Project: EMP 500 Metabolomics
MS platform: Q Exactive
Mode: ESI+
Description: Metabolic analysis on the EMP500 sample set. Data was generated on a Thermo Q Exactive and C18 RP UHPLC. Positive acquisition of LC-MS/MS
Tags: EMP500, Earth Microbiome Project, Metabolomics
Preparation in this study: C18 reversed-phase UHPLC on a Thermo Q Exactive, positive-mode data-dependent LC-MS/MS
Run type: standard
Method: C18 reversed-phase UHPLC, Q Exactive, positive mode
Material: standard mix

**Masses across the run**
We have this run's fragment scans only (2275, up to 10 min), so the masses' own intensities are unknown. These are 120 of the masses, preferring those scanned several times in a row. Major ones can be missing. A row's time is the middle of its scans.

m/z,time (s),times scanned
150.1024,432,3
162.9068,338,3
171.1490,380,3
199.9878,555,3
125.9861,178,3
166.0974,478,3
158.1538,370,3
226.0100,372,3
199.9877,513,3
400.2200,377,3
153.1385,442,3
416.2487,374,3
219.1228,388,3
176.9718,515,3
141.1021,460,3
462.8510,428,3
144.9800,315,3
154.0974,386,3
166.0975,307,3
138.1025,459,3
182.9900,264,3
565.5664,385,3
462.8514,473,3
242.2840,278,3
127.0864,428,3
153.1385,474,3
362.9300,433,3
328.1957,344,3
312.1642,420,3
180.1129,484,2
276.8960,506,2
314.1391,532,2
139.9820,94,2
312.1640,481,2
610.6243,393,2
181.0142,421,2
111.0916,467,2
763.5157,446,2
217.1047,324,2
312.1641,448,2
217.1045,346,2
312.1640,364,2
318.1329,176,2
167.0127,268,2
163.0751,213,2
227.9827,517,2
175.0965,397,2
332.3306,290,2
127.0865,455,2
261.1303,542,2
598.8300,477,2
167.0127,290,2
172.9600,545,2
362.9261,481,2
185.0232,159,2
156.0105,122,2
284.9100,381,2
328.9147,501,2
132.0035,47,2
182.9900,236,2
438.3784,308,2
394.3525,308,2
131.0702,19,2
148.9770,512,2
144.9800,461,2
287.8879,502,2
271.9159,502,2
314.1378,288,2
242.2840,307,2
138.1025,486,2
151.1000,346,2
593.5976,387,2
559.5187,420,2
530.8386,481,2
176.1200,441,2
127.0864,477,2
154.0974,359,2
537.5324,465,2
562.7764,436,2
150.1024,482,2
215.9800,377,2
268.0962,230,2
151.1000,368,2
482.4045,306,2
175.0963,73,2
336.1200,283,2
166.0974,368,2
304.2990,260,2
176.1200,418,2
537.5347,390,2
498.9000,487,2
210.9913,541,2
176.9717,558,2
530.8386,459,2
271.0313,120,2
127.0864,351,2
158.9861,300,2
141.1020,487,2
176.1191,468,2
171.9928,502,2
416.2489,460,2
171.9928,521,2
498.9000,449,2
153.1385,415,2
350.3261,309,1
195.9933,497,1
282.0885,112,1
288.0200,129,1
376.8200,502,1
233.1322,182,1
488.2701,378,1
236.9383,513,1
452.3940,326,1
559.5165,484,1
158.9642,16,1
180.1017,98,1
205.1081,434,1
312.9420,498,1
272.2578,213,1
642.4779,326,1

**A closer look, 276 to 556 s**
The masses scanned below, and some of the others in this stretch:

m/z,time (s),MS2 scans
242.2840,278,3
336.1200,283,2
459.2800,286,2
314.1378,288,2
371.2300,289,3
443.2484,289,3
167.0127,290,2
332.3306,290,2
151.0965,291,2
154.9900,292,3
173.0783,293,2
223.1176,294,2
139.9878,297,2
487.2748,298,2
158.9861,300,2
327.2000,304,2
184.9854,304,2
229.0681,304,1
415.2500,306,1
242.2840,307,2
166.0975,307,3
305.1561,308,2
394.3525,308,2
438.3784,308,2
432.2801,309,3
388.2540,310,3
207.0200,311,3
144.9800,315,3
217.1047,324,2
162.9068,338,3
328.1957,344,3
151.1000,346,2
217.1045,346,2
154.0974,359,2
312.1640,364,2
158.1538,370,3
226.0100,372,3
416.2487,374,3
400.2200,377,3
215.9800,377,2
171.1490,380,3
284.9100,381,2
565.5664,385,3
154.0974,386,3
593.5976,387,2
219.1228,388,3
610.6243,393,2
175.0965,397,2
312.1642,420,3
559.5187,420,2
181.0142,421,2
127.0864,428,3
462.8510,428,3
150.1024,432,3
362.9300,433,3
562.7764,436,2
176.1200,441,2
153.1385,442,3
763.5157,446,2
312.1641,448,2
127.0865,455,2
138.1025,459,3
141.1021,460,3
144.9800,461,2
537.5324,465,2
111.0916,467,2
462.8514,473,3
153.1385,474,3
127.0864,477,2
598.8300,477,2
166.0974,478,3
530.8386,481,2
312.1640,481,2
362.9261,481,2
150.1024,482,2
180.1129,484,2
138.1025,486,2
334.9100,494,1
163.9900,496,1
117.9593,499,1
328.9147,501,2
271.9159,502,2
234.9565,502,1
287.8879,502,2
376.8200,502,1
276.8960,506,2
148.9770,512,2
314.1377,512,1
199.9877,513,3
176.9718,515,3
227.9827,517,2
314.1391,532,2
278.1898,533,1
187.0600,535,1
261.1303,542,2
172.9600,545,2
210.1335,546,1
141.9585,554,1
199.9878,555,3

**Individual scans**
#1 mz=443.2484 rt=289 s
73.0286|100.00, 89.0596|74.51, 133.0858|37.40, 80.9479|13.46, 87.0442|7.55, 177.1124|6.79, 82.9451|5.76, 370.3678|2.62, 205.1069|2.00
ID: Likely formula C19H38O11 ([M+H]+, ion C19H39O11+).
Fragment ions: 177.1124 C8H17O4+; 89.0596 C4H9O2+; 87.0442 C4H7O2+; 73.0286 C3H5O2+
Possible structures for C19H38O11 [M+H]+ (probability): 0.17 O=COCCOCCOCCOCCOCCOCCOCCOCCOCCO (in silico); 0.05 O=C(O)CCOCCOCCOCCOCCOCCOCCOCCOCCO; 0.78 something else

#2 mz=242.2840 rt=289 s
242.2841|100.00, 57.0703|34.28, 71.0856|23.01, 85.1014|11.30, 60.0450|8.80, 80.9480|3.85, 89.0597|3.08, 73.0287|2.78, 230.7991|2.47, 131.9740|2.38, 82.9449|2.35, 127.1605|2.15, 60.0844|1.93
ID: Composition C16H36N+; not identified further. A better scan would help confirm this.
Fragment ions: 242.2841 precursor; 85.1014 C6H13+ loss of C10H23N; 71.0856 C5H11+ loss of C11H25N; 57.0703 C4H9+ loss of C12H27N

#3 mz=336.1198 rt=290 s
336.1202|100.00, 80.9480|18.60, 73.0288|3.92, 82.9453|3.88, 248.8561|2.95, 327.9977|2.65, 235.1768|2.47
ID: Composition C18H19NNaO4+; not identified further. This ion alone may not settle the call.

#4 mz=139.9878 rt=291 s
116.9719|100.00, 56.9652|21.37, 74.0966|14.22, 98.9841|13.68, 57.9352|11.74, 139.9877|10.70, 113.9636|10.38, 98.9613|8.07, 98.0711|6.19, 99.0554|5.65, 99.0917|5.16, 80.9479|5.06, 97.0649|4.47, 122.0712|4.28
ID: Likely inorganic or metal-containing ion.

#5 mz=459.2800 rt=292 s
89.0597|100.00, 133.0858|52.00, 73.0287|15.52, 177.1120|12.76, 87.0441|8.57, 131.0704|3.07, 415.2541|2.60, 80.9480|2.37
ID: Tentatively decaethylene glycol, OCCOCCOCCOCCOCCOCCOCCOCCOCCOCCO (C20H42O11, [M+H]+).
Fragment ions: 177.1120 C8H17O4+; 89.0597 C4H9O2+; 87.0441 C4H7O2+; 73.0287 C3H5O2+
Possible structures for C20H42O11 [M+H]+ (probability): 0.67 decaethylene glycol, OCCOCCOCCOCCOCCOCCOCCOCCOCCOCCO; 0.33 something else

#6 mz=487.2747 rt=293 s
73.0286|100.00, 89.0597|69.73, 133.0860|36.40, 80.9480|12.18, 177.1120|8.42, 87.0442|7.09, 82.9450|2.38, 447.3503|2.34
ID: Ion formula probably C21H43O12+.
Fragment ions: 177.1120 C8H17O4+; 89.0597 C4H9O2+; 87.0442 C4H7O2+; 73.0286 C3H5O2+
Possible structures for C21H42O12 [M+H]+ (probability): 0.14 O=COCCOCCOCCOCCOCCOCCOCCOCCOCCOCCO (in silico); 0.86 something else

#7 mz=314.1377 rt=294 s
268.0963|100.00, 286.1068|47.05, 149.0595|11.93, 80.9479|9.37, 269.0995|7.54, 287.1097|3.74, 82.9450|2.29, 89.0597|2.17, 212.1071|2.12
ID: Tentatively Coumarin 314, CCOC(=O)c1cc2cc3c4c(c2oc1=O)CCCN4CCC3 (C18H19NO4, [M+H]+).
Fragment ions: 286.1068 C16H16NO4+ loss of C2H4; 268.0963 C16H14NO3+ loss of C2H6O; 149.0595 C9H9O2+ loss of C9H11NO2
Possible structures for C18H19NO4 [M+H]+ (probability): 0.55 Coumarin 314, CCOC(=O)c1cc2cc3c4c(c2oc1=O)CCCN4CCC3; 0.45 something else

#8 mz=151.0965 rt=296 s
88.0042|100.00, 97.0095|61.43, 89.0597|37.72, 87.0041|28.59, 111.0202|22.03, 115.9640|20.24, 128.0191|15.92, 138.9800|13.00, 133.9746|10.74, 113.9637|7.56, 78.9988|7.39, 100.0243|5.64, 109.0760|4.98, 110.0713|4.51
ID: Composition C6H15O4+; not identified further. Some main peaks are unassigned, so the spectrum may be mixed.

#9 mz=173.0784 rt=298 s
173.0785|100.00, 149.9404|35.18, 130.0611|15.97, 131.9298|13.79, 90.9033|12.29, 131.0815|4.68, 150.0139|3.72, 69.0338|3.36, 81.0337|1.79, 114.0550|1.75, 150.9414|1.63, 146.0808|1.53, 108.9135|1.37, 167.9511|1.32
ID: Ion formula probably C6H14NaO4+. A better scan would help confirm this.

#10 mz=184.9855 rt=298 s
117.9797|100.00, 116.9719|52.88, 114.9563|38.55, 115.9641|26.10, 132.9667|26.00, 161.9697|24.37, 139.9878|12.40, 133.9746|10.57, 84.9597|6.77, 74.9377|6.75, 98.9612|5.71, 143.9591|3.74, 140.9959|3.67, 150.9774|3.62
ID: Likely inorganic or metal-containing ion.

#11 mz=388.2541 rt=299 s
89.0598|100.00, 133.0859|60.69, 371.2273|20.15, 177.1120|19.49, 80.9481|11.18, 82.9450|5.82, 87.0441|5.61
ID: [M+NH4]+ of C16H34O9, probably Octaethylene glycol, OCCOCCOCCOCCOCCOCCOCCOCCO.
Fragment ions: 371.2273 C16H35O9+ loss of NH3; 177.1120 C8H17O4+ (piece *CCOCCOCCOCCO); 89.0598 C4H9O2+ (piece *CCOCCO); 87.0441 C4H7O2+
Possible structures for C16H34O9 [M+NH4]+ (probability): 0.90 Octaethylene glycol, OCCOCCOCCOCCOCCOCCOCCOCCO; 0.10 something else

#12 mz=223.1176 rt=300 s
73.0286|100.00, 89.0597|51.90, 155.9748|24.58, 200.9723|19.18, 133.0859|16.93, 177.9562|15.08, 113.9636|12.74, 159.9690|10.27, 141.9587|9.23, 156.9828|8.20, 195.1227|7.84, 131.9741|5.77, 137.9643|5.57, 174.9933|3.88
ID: Tentatively 2-[2-[2-(2-hydroxyethoxy)ethoxy]ethoxy]ethyl formate, O=COCCOCCOCCOCCO (C9H18O6, [M+H]+).
Fragment ions: 195.1227 C8H19O5+ loss of CO; 89.0597 C4H9O2+ loss of C5H10O4; 73.0286 C3H5O2+ loss of C6H14O4
Possible structures for C9H18O6 [M+H]+ (probability): 0.51 2-[2-[2-(2-hydroxyethoxy)ethoxy]ethoxy]ethyl formate, O=COCCOCCOCCOCCO; 0.49 something else

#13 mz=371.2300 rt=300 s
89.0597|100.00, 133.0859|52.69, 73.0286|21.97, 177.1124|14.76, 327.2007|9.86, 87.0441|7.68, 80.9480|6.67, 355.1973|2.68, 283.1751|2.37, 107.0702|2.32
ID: Fragments with one fitting formula: 89.0597 C4H9O2+, 87.0441 C4H7O2+, 73.0286 C3H5O2+. Formula: undetermined. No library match.

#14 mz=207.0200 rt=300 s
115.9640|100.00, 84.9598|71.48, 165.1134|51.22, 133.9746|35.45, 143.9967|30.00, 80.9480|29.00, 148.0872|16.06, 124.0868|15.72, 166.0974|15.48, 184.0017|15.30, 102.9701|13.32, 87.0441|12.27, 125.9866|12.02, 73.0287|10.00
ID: Probably not a sample metabolite as such: calcium adduct ion, CaC8H9NO3+.

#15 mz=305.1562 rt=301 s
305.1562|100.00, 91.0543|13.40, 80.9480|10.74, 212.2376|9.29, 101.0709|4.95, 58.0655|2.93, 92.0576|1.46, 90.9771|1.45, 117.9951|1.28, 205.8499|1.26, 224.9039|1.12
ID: Composition C12H26NaO7+; not identified further. This ion alone may not settle the call.

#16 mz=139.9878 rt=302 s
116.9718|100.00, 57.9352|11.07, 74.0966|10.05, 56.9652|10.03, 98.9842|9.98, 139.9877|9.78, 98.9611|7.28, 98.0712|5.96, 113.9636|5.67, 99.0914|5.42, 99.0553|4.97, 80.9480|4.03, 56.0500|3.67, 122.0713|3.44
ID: Probably not a sample metabolite as such: nickel adduct ion, NiC4H6N2+.

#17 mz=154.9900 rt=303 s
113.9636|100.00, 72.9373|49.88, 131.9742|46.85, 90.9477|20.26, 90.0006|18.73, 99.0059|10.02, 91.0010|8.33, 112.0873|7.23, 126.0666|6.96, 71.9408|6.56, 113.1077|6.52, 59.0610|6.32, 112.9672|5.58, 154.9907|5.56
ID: Likely inorganic or metal-containing ion.

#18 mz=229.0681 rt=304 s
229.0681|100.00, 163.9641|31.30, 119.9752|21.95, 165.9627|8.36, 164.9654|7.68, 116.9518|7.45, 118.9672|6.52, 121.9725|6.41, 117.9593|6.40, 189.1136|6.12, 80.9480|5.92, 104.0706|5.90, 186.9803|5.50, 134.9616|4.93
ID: Formula: undetermined. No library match.

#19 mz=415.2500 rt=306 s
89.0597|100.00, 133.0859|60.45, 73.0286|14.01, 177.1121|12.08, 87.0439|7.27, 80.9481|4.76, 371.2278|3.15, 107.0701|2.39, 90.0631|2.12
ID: Fragments with one fitting formula: 89.0597 C4H9O2+, 87.0439 C4H7O2+, 73.0286 C3H5O2+. Ranked ion formulas (unconfirmed): C22H39O5S+, score 0.42. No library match.

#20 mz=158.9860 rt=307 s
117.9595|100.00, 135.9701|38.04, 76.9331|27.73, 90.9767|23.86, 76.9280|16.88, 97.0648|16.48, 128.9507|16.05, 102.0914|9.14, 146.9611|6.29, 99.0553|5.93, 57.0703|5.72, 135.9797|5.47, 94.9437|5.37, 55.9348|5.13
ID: Likely inorganic or metal-containing ion.

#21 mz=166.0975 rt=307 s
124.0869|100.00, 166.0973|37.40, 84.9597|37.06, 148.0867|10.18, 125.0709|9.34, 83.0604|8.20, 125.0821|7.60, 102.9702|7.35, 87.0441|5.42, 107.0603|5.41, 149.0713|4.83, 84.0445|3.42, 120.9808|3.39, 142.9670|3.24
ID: Likely formula C8H11N3O ([M+H]+, ion C8H12N3O+).
Fragment ions: 166.0973 precursor; 149.0713 C8H9N2O+ loss of NH3; 148.0867 C8H10N3+ loss of H2O; 125.0709 C6H9N2O+ loss of C2H3N; 124.0869 C6H10N3+ loss of C2H2O; 107.0603 C6H7N2+ loss of C2H5NO; 83.0604 C4H7N2+ loss of C4H5NO
Possible structures for C8H11N3O [M+H]+ (probability): 0.08 N-(2,4-diaminophenyl)acetamide, CC(=O)Nc1ccc(N)cc1N; 0.05 CC(=O)Nc1cnc(C)nc1C (in silico); 0.03 N-(2,5-dimethylpyrimidin-4-yl)acetamide, CC(=O)Nc1nc(C)ncc1C (in silico); 0.84 something else

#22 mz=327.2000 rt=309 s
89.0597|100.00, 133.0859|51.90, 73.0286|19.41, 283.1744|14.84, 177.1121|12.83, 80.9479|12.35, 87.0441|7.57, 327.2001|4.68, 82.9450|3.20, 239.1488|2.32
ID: [M+H]+ of C14H30O8, probably heptaethylene glycol, OCCOCCOCCOCCOCCOCCOCCO. Class: Organooxygen compounds.
Fragment ions: 327.2001 precursor; 283.1744 C12H27O7+ loss of C2H4O; 177.1121 C8H17O4+ (piece *CCOCCOCCOCCO); 89.0597 C4H9O2+ (piece *CCOCCO); 87.0441 C4H7O2+; 73.0286 C3H5O2+
Possible structures for C14H30O8 [M+H]+ (probability): 0.74 heptaethylene glycol, OCCOCCOCCOCCOCCOCCOCCO; 0.26 something else

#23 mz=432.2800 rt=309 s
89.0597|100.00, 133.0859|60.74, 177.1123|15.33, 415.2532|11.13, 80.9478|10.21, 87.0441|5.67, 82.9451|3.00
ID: [M+NH4]+ of C18H38O10, probably Nonaethylene glycol, OCCOCCOCCOCCOCCOCCOCCOCCOCCO. Class: Organooxygen compounds.
Fragment ions: 415.2532 C18H39O10+ loss of NH3; 177.1123 C8H17O4+ (piece *CCOCCOCCOCCO); 89.0597 C4H9O2+ (piece *CCOCCO); 87.0441 C4H7O2+
Possible structures for C18H38O10 [M+NH4]+ (probability): 0.88 Nonaethylene glycol, OCCOCCOCCOCCOCCOCCOCCOCCOCCO; 0.12 something else

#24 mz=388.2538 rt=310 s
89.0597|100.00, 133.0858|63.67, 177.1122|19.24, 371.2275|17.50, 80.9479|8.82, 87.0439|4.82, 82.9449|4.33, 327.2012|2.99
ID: [M+NH4]+ of C16H34O9, probably Octaethylene glycol, OCCOCCOCCOCCOCCOCCOCCOCCO. Class: Organooxygen compounds.
Fragment ions: 371.2275 C16H35O9+ loss of NH3; 177.1122 C8H17O4+ (piece *CCOCCOCCOCCO); 89.0597 C4H9O2+ (piece *CCOCCO); 87.0439 C4H7O2+
Possible structures for C16H34O9 [M+NH4]+ (probability): 0.90 Octaethylene glycol, OCCOCCOCCOCCOCCOCCOCCOCCO; 0.10 something else

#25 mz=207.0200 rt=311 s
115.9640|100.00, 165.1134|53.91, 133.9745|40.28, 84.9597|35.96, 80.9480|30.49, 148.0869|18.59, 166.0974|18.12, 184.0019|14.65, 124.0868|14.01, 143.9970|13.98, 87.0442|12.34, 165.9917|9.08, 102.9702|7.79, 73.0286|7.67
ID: Formula: undetermined. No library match.

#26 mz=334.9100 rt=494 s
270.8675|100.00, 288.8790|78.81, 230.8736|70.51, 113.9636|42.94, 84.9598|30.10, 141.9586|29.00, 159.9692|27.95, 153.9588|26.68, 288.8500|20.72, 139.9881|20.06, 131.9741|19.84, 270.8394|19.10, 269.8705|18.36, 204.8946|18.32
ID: Likely inorganic or metal-containing ion.

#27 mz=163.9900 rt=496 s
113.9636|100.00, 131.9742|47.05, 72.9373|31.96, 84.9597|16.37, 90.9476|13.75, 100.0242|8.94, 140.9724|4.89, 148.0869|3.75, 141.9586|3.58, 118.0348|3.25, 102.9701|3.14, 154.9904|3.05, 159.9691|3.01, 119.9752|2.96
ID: Likely inorganic or metal-containing ion.

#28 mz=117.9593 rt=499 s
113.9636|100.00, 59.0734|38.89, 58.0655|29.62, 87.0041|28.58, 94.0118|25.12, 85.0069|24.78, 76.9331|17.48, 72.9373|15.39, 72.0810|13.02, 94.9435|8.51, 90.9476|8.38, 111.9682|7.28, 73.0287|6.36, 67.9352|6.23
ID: Losses from the precursor: CH3NO to 72.9373. Formula: undetermined. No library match.

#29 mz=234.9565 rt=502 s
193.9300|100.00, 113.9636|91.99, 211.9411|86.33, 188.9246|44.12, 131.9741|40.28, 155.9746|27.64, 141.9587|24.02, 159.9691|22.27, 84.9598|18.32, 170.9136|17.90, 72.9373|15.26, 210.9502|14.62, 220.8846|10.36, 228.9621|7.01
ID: Likely inorganic or metal-containing ion.

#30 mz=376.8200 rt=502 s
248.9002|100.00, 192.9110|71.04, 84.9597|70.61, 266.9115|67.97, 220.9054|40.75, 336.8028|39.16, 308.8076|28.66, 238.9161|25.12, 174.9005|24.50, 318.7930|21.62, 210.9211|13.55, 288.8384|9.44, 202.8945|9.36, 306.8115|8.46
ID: Likely inorganic or metal-containing ion.

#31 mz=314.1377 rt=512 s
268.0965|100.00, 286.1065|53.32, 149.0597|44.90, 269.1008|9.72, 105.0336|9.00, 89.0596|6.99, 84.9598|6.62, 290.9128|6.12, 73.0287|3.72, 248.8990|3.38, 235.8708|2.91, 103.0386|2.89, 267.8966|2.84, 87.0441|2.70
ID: Likely Coumarin 314, CCOC(=O)c1cc2cc3c4c(c2oc1=O)CCCN4CCC3 or a close isomer (C18H19NO4, [M+H]+).
Fragment ions: 286.1065 C16H16NO4+ loss of C2H4; 268.0965 C16H14NO3+ loss of C2H6O; 149.0597 C9H9O2+ loss of C9H11NO2; 105.0336 C7H5O+
Possible structures for C18H19NO4 [M+H]+ (probability): 0.47 Coumarin 314, CCOC(=O)c1cc2cc3c4c(c2oc1=O)CCCN4CCC3; 0.53 something else

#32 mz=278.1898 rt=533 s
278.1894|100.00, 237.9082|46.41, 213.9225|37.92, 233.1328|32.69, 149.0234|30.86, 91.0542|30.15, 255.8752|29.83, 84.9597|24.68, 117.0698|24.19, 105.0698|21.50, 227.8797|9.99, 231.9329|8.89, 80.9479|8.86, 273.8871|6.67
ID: Composition C20H24N+; not identified further.

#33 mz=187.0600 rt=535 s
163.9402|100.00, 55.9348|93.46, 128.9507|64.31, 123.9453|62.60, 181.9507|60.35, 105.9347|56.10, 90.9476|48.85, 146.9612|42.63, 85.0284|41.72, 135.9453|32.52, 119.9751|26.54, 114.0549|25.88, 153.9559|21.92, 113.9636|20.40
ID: Likely formula C8H10O5 ([M+H]+, ion C8H11O5+). Some main peaks are unassigned, so the spectrum may be mixed.

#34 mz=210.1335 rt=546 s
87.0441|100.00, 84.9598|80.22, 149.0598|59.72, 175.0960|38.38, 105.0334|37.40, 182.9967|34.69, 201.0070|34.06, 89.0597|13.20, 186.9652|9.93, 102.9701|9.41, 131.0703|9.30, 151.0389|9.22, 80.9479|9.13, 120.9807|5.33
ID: Likely formula C8H16O5 ([M+NH4]+, ion C8H20NO5+). Some main peaks are unassigned, so the spectrum may be mixed.

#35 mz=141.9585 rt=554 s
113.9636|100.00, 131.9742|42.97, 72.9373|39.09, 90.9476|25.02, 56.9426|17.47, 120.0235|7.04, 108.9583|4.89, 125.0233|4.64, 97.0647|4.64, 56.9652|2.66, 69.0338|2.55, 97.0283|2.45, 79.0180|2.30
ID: Likely inorganic or metal-containing ion.

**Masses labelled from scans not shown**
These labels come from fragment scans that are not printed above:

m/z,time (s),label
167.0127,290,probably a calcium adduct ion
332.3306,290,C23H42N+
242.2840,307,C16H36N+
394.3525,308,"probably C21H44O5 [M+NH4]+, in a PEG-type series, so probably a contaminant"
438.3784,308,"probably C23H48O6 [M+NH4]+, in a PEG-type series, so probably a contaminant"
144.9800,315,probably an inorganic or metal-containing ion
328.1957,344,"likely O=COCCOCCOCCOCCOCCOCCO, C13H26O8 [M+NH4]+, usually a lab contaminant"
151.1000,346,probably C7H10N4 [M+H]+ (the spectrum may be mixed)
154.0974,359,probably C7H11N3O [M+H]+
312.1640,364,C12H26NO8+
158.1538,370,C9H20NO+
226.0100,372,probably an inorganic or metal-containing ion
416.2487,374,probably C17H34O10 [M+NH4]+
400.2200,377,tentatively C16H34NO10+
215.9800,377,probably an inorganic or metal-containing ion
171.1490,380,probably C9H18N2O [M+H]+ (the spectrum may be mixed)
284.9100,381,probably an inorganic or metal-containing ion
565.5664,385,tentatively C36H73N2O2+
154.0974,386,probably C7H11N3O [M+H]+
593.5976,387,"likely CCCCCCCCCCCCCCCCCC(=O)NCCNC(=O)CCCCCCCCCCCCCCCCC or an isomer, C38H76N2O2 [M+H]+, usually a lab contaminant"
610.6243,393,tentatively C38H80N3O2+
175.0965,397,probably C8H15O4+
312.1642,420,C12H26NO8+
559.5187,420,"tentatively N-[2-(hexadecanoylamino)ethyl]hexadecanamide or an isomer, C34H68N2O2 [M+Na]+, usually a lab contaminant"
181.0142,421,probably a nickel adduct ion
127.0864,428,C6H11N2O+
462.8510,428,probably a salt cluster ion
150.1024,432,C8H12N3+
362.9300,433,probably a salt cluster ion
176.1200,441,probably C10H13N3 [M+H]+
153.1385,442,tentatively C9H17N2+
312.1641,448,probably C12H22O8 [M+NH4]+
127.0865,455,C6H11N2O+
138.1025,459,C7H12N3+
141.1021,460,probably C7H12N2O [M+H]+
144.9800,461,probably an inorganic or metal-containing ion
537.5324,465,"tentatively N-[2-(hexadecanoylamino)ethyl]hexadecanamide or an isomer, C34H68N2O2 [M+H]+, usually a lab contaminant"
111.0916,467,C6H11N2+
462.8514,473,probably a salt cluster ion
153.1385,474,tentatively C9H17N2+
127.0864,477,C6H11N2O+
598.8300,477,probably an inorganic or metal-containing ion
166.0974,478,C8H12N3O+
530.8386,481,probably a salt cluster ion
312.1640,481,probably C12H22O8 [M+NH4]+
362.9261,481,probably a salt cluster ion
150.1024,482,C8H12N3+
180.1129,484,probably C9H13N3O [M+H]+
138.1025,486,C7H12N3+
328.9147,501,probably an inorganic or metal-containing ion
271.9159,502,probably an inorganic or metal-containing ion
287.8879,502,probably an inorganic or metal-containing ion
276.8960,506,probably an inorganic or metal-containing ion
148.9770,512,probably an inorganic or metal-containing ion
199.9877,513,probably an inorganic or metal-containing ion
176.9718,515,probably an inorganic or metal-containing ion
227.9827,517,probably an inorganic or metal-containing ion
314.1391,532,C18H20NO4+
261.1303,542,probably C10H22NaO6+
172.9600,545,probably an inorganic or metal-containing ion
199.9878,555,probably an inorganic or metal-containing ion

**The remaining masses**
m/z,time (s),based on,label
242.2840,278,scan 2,probably C16H36N+
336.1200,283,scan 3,probably C18H19NNaO4+
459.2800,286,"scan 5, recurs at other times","tentatively decaethylene glycol, C20H42O11 [M+H]+, usually a lab contaminant (perhaps background, or a peak's tail)"
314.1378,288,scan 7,"tentatively Coumarin 314, C18H19NO4 [M+H]+, usually a lab contaminant"
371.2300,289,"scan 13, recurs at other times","unknown (perhaps background, or a peak's tail)"
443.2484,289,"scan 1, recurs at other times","probably C19H38O11 [M+H]+ (perhaps background, or a peak's tail)"
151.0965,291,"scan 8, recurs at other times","probably C6H15O4+ (the spectrum may be mixed) (perhaps background, or a peak's tail)"
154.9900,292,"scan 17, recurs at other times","probably an inorganic or metal-containing ion (perhaps background, or a peak's tail)"
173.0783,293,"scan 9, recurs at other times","tentatively C6H14NaO4+ (perhaps background, or a peak's tail)"
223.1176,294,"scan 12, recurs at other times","tentatively 2-[2-[2-(2-hydroxyethoxy)ethoxy]ethoxy]ethyl formate, C9H18O6 [M+H]+, usually a lab contaminant (perhaps background, or a peak's tail)"
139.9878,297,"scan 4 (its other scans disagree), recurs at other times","probably an inorganic or metal-containing ion (perhaps background, or a peak's tail)"
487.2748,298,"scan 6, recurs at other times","tentatively C21H43O12+ (perhaps background, or a peak's tail)"
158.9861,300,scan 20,probably an inorganic or metal-containing ion
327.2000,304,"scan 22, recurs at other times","likely heptaethylene glycol, C14H30O8 [M+H]+, usually a lab contaminant (perhaps background, or a peak's tail)"
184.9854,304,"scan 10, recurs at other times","probably an inorganic or metal-containing ion (perhaps background, or a peak's tail)"
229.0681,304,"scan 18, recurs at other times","unknown (perhaps background, or a peak's tail)"
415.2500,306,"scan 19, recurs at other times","unknown (perhaps background, or a peak's tail)"
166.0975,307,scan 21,probably C8H11N3O [M+H]+
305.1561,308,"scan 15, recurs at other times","probably C12H26NaO7+ (perhaps background, or a peak's tail)"
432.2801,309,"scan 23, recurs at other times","likely Nonaethylene glycol, C18H38O10 [M+NH4]+, usually a lab contaminant (perhaps background, or a peak's tail)"
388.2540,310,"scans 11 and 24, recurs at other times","likely Octaethylene glycol, C16H34O9 [M+NH4]+, usually a lab contaminant (perhaps background, or a peak's tail)"
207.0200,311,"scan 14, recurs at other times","probably a calcium adduct ion (perhaps background, or a peak's tail)"
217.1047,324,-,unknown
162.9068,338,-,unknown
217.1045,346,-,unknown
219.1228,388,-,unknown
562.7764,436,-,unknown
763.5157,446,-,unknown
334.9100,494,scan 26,probably an inorganic or metal-containing ion
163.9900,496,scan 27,probably an inorganic or metal-containing ion
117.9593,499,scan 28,unknown
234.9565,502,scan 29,probably an inorganic or metal-containing ion
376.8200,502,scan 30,probably an inorganic or metal-containing ion
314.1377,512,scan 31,"likely Coumarin 314 or an isomer, C18H19NO4 [M+H]+, usually a lab contaminant"
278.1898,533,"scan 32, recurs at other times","probably C20H24N+ (perhaps background, or a peak's tail)"
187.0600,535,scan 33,probably C8H10O5 [M+H]+ (the spectrum may be mixed)
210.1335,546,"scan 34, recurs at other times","probably C8H16O5 [M+NH4]+ (the spectrum may be mixed) (perhaps background, or a peak's tail)"
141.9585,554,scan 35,probably an inorganic or metal-containing ion